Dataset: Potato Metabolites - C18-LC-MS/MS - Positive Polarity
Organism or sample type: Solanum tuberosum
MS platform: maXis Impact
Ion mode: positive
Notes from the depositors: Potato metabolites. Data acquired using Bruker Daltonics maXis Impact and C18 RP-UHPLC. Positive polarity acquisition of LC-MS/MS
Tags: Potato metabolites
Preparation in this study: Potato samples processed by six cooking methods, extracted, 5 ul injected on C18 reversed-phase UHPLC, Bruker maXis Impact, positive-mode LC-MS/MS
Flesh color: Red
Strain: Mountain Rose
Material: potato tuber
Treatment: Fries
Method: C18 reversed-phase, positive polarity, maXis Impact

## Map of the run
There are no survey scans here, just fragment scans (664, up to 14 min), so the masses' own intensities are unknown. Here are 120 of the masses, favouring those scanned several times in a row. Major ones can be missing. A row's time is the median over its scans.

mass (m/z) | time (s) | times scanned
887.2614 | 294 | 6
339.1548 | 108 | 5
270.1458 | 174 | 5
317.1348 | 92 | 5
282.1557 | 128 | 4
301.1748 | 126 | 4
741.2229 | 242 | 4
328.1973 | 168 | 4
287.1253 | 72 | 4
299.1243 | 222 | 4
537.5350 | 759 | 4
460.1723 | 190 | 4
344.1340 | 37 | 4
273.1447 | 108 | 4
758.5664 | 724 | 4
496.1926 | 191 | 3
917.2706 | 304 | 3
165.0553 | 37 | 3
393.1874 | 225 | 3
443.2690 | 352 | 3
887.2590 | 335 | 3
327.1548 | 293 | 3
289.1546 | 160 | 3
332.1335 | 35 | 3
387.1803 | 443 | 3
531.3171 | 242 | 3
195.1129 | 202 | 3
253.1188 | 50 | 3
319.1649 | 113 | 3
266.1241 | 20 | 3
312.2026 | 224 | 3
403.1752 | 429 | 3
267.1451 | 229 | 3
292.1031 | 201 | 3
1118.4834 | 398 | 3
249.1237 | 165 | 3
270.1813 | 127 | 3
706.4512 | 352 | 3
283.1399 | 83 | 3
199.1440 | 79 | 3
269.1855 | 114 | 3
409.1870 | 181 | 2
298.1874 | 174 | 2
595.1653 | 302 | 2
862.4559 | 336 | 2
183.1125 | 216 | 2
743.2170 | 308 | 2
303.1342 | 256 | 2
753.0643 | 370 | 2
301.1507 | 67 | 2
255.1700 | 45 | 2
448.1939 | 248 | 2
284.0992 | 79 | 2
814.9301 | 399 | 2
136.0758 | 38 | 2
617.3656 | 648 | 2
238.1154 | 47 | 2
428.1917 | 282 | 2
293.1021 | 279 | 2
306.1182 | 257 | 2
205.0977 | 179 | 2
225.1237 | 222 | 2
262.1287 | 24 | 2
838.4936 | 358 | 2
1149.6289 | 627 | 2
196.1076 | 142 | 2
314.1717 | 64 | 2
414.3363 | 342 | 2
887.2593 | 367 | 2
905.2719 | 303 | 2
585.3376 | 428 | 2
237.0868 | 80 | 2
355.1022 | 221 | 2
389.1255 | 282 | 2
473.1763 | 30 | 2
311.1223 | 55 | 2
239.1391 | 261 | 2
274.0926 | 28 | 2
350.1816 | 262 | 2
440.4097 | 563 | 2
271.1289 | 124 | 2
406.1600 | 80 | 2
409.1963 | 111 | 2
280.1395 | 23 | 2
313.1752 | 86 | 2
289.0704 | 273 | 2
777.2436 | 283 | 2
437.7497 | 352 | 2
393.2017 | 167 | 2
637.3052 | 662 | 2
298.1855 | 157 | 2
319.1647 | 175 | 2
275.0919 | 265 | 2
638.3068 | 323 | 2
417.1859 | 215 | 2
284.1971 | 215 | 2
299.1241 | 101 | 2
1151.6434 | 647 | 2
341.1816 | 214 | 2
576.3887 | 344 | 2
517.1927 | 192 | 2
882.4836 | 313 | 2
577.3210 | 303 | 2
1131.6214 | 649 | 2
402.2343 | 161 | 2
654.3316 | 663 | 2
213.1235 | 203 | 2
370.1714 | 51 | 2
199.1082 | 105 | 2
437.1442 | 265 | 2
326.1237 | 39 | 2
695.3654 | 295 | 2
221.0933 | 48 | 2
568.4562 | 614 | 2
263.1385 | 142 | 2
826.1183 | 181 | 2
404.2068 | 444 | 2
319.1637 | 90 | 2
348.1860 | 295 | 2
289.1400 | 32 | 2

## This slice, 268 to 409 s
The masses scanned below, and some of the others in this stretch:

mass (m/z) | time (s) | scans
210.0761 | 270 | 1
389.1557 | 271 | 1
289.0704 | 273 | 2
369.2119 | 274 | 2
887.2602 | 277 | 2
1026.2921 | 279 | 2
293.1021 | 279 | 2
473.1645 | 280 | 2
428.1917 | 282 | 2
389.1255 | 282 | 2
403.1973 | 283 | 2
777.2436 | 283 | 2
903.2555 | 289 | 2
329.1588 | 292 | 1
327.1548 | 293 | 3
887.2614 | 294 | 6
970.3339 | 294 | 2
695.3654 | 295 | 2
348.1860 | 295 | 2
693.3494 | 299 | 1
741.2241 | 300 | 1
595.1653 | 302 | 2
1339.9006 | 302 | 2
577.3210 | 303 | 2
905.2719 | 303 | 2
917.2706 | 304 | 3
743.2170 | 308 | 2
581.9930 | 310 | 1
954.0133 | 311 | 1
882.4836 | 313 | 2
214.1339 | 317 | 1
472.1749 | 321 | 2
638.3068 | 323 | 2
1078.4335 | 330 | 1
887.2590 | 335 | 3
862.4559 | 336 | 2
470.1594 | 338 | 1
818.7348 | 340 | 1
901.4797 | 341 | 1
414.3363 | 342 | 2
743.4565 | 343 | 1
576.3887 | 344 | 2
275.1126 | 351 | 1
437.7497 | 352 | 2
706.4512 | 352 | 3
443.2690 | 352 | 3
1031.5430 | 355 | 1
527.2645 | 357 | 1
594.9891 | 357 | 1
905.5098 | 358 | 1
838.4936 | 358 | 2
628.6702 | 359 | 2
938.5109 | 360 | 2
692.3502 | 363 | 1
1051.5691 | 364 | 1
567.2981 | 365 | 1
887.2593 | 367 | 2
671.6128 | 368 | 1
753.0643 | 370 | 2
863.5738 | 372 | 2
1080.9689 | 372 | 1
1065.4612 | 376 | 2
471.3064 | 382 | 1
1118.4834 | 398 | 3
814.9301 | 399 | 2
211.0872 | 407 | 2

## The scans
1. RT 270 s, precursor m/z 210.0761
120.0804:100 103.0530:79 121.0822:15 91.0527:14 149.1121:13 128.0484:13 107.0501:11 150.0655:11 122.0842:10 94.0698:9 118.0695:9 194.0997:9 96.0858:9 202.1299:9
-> Ion C10H12NO4+, likely [M+H]+ of C10H11NO4; structure open.
Candidates for C10H11NO4 [M+H]+, with the chance of each:
  2-(carboxyamino)-3-phenylpropanoic acid, O=C(O)NC(Cc1ccccc1)C(=O)O, p=14%
  something else, p=86%
Annotated peaks:
  128.0484: C9H6N+
  120.0804: C8H10N+ (C2H2O4 lost)
  107.0501: C7H7O+
  103.0530: C8H7+

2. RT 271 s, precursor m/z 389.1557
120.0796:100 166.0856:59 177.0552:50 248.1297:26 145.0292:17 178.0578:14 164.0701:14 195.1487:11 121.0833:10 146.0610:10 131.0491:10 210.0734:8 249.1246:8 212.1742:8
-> No annotation.

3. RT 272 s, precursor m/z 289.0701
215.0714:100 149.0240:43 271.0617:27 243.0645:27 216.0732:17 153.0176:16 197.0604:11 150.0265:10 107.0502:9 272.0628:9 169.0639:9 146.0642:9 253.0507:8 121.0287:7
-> [M+H]+ of C15H12O6; a weak lead is Dihydrokaempferol, O=C1c2c(O)cc(O)cc2OC(c2ccc(O)cc2)C1O or something close to it.
Annotated peaks:
  253.0507: C15H9O4+ (2 H2O lost)
  243.0645: C14H11O4+ (CH2O2 lost)
  215.0714: C13H11O3+ (C2H2O3 lost)
  197.0604: C13H9O2+ (C2H4O4 lost)
  169.0639: C12H9O+
  153.0176: C7H5O4+
  149.0240: C8H5O3+
  121.0287: C7H5O2+

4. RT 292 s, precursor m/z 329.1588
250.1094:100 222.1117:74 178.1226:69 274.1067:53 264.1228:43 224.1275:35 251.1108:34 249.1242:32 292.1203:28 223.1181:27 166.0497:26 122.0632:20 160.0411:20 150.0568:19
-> No annotation.

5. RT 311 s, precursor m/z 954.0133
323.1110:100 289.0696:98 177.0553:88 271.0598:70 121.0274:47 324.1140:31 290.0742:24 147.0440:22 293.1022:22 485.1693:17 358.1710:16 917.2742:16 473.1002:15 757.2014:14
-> Not annotated.

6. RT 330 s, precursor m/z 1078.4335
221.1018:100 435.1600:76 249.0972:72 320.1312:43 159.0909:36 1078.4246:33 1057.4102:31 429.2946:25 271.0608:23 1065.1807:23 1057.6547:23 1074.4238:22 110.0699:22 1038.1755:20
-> Small ions: 159.0909 C10H11N2+. Often a marker: 159.0909 (tryptophan immonium); isomers are possible.

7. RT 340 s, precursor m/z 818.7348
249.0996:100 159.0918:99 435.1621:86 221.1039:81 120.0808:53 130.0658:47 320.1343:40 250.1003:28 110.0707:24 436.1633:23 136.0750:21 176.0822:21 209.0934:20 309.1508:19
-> Small ions: 130.0658 C9H8N+, 120.0808 C8H10N+. Often a marker: 130.0658 (indole methylene), 120.0808 (phenylalanine immonium); isomers are possible.

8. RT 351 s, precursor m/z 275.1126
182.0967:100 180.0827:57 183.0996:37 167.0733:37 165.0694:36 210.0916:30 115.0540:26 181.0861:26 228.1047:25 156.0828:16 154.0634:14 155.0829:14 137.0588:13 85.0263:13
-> Best ion formula, uncertain: C12H19O7+. This ion alone may not settle the call. Much of the strong signal is not assigned to this ion.

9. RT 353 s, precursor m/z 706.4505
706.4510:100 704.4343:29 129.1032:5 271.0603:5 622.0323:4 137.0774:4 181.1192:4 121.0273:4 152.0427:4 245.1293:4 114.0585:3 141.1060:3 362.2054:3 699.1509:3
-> Best ion formula, uncertain: C39H64NO10+. A better scan would help confirm this.

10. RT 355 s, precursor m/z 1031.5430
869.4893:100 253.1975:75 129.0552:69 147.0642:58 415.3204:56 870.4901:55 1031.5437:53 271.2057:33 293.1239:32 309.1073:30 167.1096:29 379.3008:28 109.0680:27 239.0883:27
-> Ion formula C51H83O21+; adduct and structure open. Likely class: Steroids and steroid derivatives.
Candidates, with the chance of each:
  Protodioscin, CC(CCC1(O)OC2CC3C4CC=C5CC(OC6OC(CO)C(OC7OC(C)C(O)C(O)C7O)C(O)C6OC6OC(C)C(O)C(O)C6O)CCC5(C)C4CCC3(C)C2C1C)COC1OC(CO)C(O)C(O)C1O as [M+H-H2O]+, p=25%
  Pseudoprotodioscin, CC1=C(CCC(C)COC2OC(CO)C(O)C(O)C2O)OC2CC3C4CC=C5CC(OC6OC(CO)C(OC7OC(C)C(O)C(O)C7O)C(O)C6OC6OC(C)C(O)C(O)C6O)CCC5(C)C4CCC3(C)C12 as [M+H]+, p=9%
  Balanitin 5, CC1CCC2(OC1)OC1CC3C4CC=C5CC(OC6OC(CO)C(OC7OC(CO)C(O)C(OC8OC(C)C(O)C(O)C8O)C7O)C(O)C6OC6OC(C)C(O)C(O)C6O)CCC5(C)C4CCC3(C)C1C2C as [M+H]+, p=8%
  CC1CCC2(OC1)OC1CC3C4CC=C5CC(OC6OC(CO)C(OC7OC(CO)C(OC8OC(C)C(O)C(O)C8O)C(O)C7O)C(O)C6OC6OC(C)C(O)C(O)C6O)CCC5(C)C4CCC3(C)C1C2C as [M+H]+, p=5%
  CC(CCC1(O)OC2CC3C4CC=C5CC(OC6OC(CO)C(O)C(OC7OC(C)C(O)C(O)C7O)C6OC6OC(C)C(O)C(O)C6O)CCC5(C)C4CCC3(C)C2C1C)COC1OC(CO)C(O)C(O)C1O as [M+H-H2O]+, p=5%
  something else, p=48%
Annotated peaks:
  1031.5437: precursor
  870.4901: C45H74O16+•
  869.4893: C45H73O16+
  415.3204: C27H43O3+
  379.3008: C27H39O+
  293.1239: C12H21O8+
  271.2057: C19H27O+
  147.0642: C6H11O4+
  129.0552: C6H9O3+

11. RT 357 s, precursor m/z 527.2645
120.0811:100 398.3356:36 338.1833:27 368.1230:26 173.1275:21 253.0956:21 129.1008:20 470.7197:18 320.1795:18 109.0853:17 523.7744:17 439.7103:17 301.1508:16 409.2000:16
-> Small ions: 120.0811 C8H10N+. Often a marker: 120.0811 (phenylalanine immonium); isomers are possible.

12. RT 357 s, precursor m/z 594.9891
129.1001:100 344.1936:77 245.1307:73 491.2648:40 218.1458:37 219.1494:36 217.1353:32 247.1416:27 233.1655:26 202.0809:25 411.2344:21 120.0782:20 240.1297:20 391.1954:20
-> Unassigned.

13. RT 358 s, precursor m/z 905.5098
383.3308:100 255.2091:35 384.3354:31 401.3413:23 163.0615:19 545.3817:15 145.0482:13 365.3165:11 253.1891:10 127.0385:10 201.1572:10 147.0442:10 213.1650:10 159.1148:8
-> Ion C45H77O18+, likely [M+H]+ of C45H76O18; structure open. Likely class: Steroids and steroid derivatives.
Candidates for C45H76O18 [M+H]+, with the chance of each:
  CC(C)C(CCC(C)C1C(O)CC2C3CC=C4CC(OC5OC(COC6OC(CO)C(O)C(O)C6O)C(O)C(O)C5O)CCC4(C)C3CCC21C)OC1OC(CO)C(O)C(O)C1O, p=12%
  CC(CCC(O)C(C)C1CCC2C3CC=C4CC(OC5OC(CO)C(O)C(O)C5OC5OC(CO)C(O)C(O)C5O)CCC4(C)C3CCC12C)COC1OC(CO)C(O)C(O)C1O (in silico), p=9%
  CC(CCC1OC2CC3C4CCC5CC(OC6OC(CO)C(O)C(O)C6OC6OC(CO)C(O)C(O)C6O)CCC5(C)C4CCC3(C)C2C1C)COC1C(CO)OC(O)C(O)C1O, p=8%
  something else, p=71%
Annotated peaks:
  545.3817: C33H53O6+
  401.3413: C27H45O2+
  383.3308: C27H43O+
  255.2091: C19H27+
  147.0442: C9H7O2+
  145.0482: C6H9O4+
  127.0385: C6H7O3+

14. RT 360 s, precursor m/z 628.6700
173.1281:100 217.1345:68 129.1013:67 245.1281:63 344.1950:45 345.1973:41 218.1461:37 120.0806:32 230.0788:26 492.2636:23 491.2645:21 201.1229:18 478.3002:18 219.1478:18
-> Small ions: 120.0806 C8H10N+. Often a marker: 120.0806 (phenylalanine immonium); isomers are possible.

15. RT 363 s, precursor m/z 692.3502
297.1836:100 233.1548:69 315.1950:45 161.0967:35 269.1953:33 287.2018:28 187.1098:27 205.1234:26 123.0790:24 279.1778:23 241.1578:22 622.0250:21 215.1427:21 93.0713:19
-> Ion C32H54NO15+, likely [M+NH4]+ of C32H50O15; structure open. A better scan would help confirm this.
Annotated peaks:
  315.1950: C20H27O3+
  297.1836: C20H25O2+
  287.2018: C19H27O2+
  279.1778: C13H27O6+
  241.1578: C17H21O+
  233.1548: C15H21O2+
  215.1427: C15H19O+
  205.1234: C13H17O2+
  161.0967: C11H13O+
  123.0790: C8H11O+

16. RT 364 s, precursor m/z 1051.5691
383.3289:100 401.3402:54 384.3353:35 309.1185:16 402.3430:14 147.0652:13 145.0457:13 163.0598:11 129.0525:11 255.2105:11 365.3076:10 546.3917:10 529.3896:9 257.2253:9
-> Ion C51H87O22+, likely [M+H]+ of C51H86O22; structure open. Likely class: Steroids and steroid derivatives.
Annotated peaks:
  401.3402: C27H45O2+
  384.3353: C27H44O+•
  383.3289: C27H43O+
  309.1185: C12H21O9+
  257.2253: C19H29+
  255.2105: C19H27+
  163.0598: C6H11O5+
  147.0652: C6H11O4+

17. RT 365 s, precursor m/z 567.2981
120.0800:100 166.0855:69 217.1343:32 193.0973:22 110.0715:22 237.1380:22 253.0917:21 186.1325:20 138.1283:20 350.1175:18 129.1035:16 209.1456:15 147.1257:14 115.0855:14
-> Small ions: 138.1283 C9H16N+, 120.0800 C8H10N+, 115.0855 C5H11N2O+. Often a marker: 120.0800 (phenylalanine immonium); isomers are possible.

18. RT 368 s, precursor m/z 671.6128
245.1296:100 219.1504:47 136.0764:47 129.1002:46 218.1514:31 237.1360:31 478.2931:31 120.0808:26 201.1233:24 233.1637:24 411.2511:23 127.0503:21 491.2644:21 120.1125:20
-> Small ions: 136.0764 C8H10NO+, 120.1125 C4H14N3O+, 120.0808 C8H10N+. Often a marker: 136.0764 (tyrosine immonium), 120.0808 (phenylalanine immonium); isomers are possible.

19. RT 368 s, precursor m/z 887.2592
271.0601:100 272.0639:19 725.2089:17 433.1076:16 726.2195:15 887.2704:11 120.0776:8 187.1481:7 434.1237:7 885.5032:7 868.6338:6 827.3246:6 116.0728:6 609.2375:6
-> Ion formula C42H47O21+; adduct and structure open.
Annotated peaks:
  725.2089: C36H37O16+
  433.1076: C28H17O5+
  271.0601: C15H11O5+
  187.1481: C14H19+

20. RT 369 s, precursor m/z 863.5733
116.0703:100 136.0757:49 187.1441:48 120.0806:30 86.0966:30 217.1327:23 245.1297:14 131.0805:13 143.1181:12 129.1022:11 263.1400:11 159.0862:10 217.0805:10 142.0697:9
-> Small ions: 143.1181 C7H15N2O+, 131.0805 C5H11N2O2+, 120.0806 C8H10N+, 116.0703 C5H10NO2+, 86.0966 C5H12N+. Often a marker: 120.0806 (phenylalanine immonium), 86.0966 (leucine or isoleucine immonium); isomers are possible.

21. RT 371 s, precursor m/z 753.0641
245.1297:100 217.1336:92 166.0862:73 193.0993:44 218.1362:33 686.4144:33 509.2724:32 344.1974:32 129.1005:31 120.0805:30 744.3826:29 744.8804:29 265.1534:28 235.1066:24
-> Small ions: 120.0805 C8H10N+. Often a marker: 120.0805 (phenylalanine immonium); isomers are possible.

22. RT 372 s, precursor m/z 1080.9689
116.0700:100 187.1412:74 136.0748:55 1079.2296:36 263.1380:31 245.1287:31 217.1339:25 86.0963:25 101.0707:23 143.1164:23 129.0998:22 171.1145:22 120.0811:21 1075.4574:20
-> Small ions: 120.0811 C8H10N+, 116.0700 C5H10NO2+, 101.0707 C4H9N2O+, 86.0963 C5H12N+. Often a marker: 120.0811 (phenylalanine immonium), 86.0963 (leucine or isoleucine immonium); isomers are possible.

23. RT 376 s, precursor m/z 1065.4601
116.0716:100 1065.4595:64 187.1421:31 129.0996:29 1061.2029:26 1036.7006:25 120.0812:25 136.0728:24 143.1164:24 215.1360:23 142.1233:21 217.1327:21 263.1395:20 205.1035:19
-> Small ions: 142.1233 C8H16NO+, 120.0812 C8H10N+, 116.0716 C5H10NO2+. Often a marker: 120.0812 (phenylalanine immonium); isomers are possible.

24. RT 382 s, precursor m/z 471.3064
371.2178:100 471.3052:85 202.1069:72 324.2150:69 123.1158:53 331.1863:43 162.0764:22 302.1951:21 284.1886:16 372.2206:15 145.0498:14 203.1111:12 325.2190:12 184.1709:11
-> Best ion formula, uncertain: C24H43N2O7+.
Annotated peaks:
  471.3052: precursor
  371.2178: C18H31N2O6+
  331.1863: C15H27N2O6+
  324.2150: C18H30NO4+
  302.1951: C15H28NO5+
  202.1069: C9H16NO4+
  162.0764: C6H12NO4+
  145.0498: C6H9O4+
  123.1158: C9H15+

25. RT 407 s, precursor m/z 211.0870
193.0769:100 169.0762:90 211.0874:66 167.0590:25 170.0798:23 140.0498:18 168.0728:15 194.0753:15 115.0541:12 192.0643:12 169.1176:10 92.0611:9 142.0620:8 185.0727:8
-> Likely 1-acetyl beta carboline, CC(=O)c1nccc2c1[nH]c1ccccc12 (C13H10N2O, [M+H]+).
Candidates for C13H10N2O [M+H]+, with the chance of each:
  1-acetyl beta carboline, CC(=O)c1nccc2c1[nH]c1ccccc12, p=89%
  something else, p=11%
Annotated peaks:
  211.0874: precursor
  193.0769: C13H9N2+ (H2O lost)
  169.0762: C11H9N2+ (C2H2O lost)
  167.0590: C11H7N2+ (C2H4O lost)
  140.0498: C10H6N+ (C3H5NO lost)
  115.0541: C9H7+ (C4H4N2O lost)

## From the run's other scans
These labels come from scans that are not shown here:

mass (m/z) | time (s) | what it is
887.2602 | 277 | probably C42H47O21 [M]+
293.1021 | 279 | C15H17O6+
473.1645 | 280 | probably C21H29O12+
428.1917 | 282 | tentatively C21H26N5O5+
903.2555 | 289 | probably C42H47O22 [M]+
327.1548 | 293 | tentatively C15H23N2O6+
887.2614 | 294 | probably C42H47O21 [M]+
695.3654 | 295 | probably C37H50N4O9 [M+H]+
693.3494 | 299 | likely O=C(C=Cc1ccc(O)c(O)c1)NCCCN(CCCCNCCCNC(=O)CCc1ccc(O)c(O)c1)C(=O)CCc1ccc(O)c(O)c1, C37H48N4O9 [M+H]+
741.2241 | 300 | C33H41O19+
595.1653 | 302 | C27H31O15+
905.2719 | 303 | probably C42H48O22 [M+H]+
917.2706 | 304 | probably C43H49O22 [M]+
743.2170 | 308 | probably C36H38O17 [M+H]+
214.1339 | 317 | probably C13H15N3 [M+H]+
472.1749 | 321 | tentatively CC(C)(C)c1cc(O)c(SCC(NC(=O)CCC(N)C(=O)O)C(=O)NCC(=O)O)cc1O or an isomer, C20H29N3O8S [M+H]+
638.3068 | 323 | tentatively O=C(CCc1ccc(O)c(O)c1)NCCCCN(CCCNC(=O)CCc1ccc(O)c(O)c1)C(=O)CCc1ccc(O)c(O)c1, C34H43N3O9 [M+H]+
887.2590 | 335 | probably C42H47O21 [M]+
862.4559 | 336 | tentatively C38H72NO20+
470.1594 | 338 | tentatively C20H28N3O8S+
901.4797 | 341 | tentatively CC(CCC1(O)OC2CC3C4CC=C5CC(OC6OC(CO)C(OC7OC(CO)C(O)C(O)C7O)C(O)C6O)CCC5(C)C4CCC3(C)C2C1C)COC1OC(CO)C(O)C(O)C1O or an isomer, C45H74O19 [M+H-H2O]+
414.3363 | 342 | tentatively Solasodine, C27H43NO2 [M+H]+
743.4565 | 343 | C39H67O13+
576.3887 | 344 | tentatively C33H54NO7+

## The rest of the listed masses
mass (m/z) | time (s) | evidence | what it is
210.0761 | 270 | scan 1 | probably C10H11NO4 [M+H]+
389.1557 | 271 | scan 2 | unknown
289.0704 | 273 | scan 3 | tentatively Dihydrokaempferol or an isomer, C15H12O6 [M+H]+
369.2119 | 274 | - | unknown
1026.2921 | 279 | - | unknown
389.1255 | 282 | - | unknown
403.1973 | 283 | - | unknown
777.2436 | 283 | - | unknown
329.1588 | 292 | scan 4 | unknown
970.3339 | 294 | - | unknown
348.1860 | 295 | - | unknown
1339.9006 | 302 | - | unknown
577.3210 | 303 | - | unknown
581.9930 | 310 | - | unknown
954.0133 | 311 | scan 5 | unknown
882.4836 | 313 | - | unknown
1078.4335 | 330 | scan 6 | unknown
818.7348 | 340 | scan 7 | unknown
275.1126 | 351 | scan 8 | tentatively C12H19O7+ (the spectrum may be mixed)
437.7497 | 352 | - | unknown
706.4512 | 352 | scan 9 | tentatively C39H64NO10+
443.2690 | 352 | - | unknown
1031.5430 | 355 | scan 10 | C51H83O21+
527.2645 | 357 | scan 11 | unknown
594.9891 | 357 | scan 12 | unknown
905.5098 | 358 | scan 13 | probably C45H76O18 [M+H]+
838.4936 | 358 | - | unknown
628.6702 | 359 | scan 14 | unknown
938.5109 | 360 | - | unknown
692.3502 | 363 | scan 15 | probably C32H50O15 [M+NH4]+
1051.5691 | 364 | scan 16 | probably C51H86O22 [M+H]+
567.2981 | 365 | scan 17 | unknown
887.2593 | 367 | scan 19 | C42H47O21+
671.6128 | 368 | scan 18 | unknown
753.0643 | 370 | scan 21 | unknown
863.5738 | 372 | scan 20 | unknown
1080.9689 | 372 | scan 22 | unknown
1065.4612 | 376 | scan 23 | unknown
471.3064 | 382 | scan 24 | tentatively C24H43N2O7+
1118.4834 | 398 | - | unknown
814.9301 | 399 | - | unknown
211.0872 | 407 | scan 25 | likely 1-acetyl beta carboline, C13H10N2O [M+H]+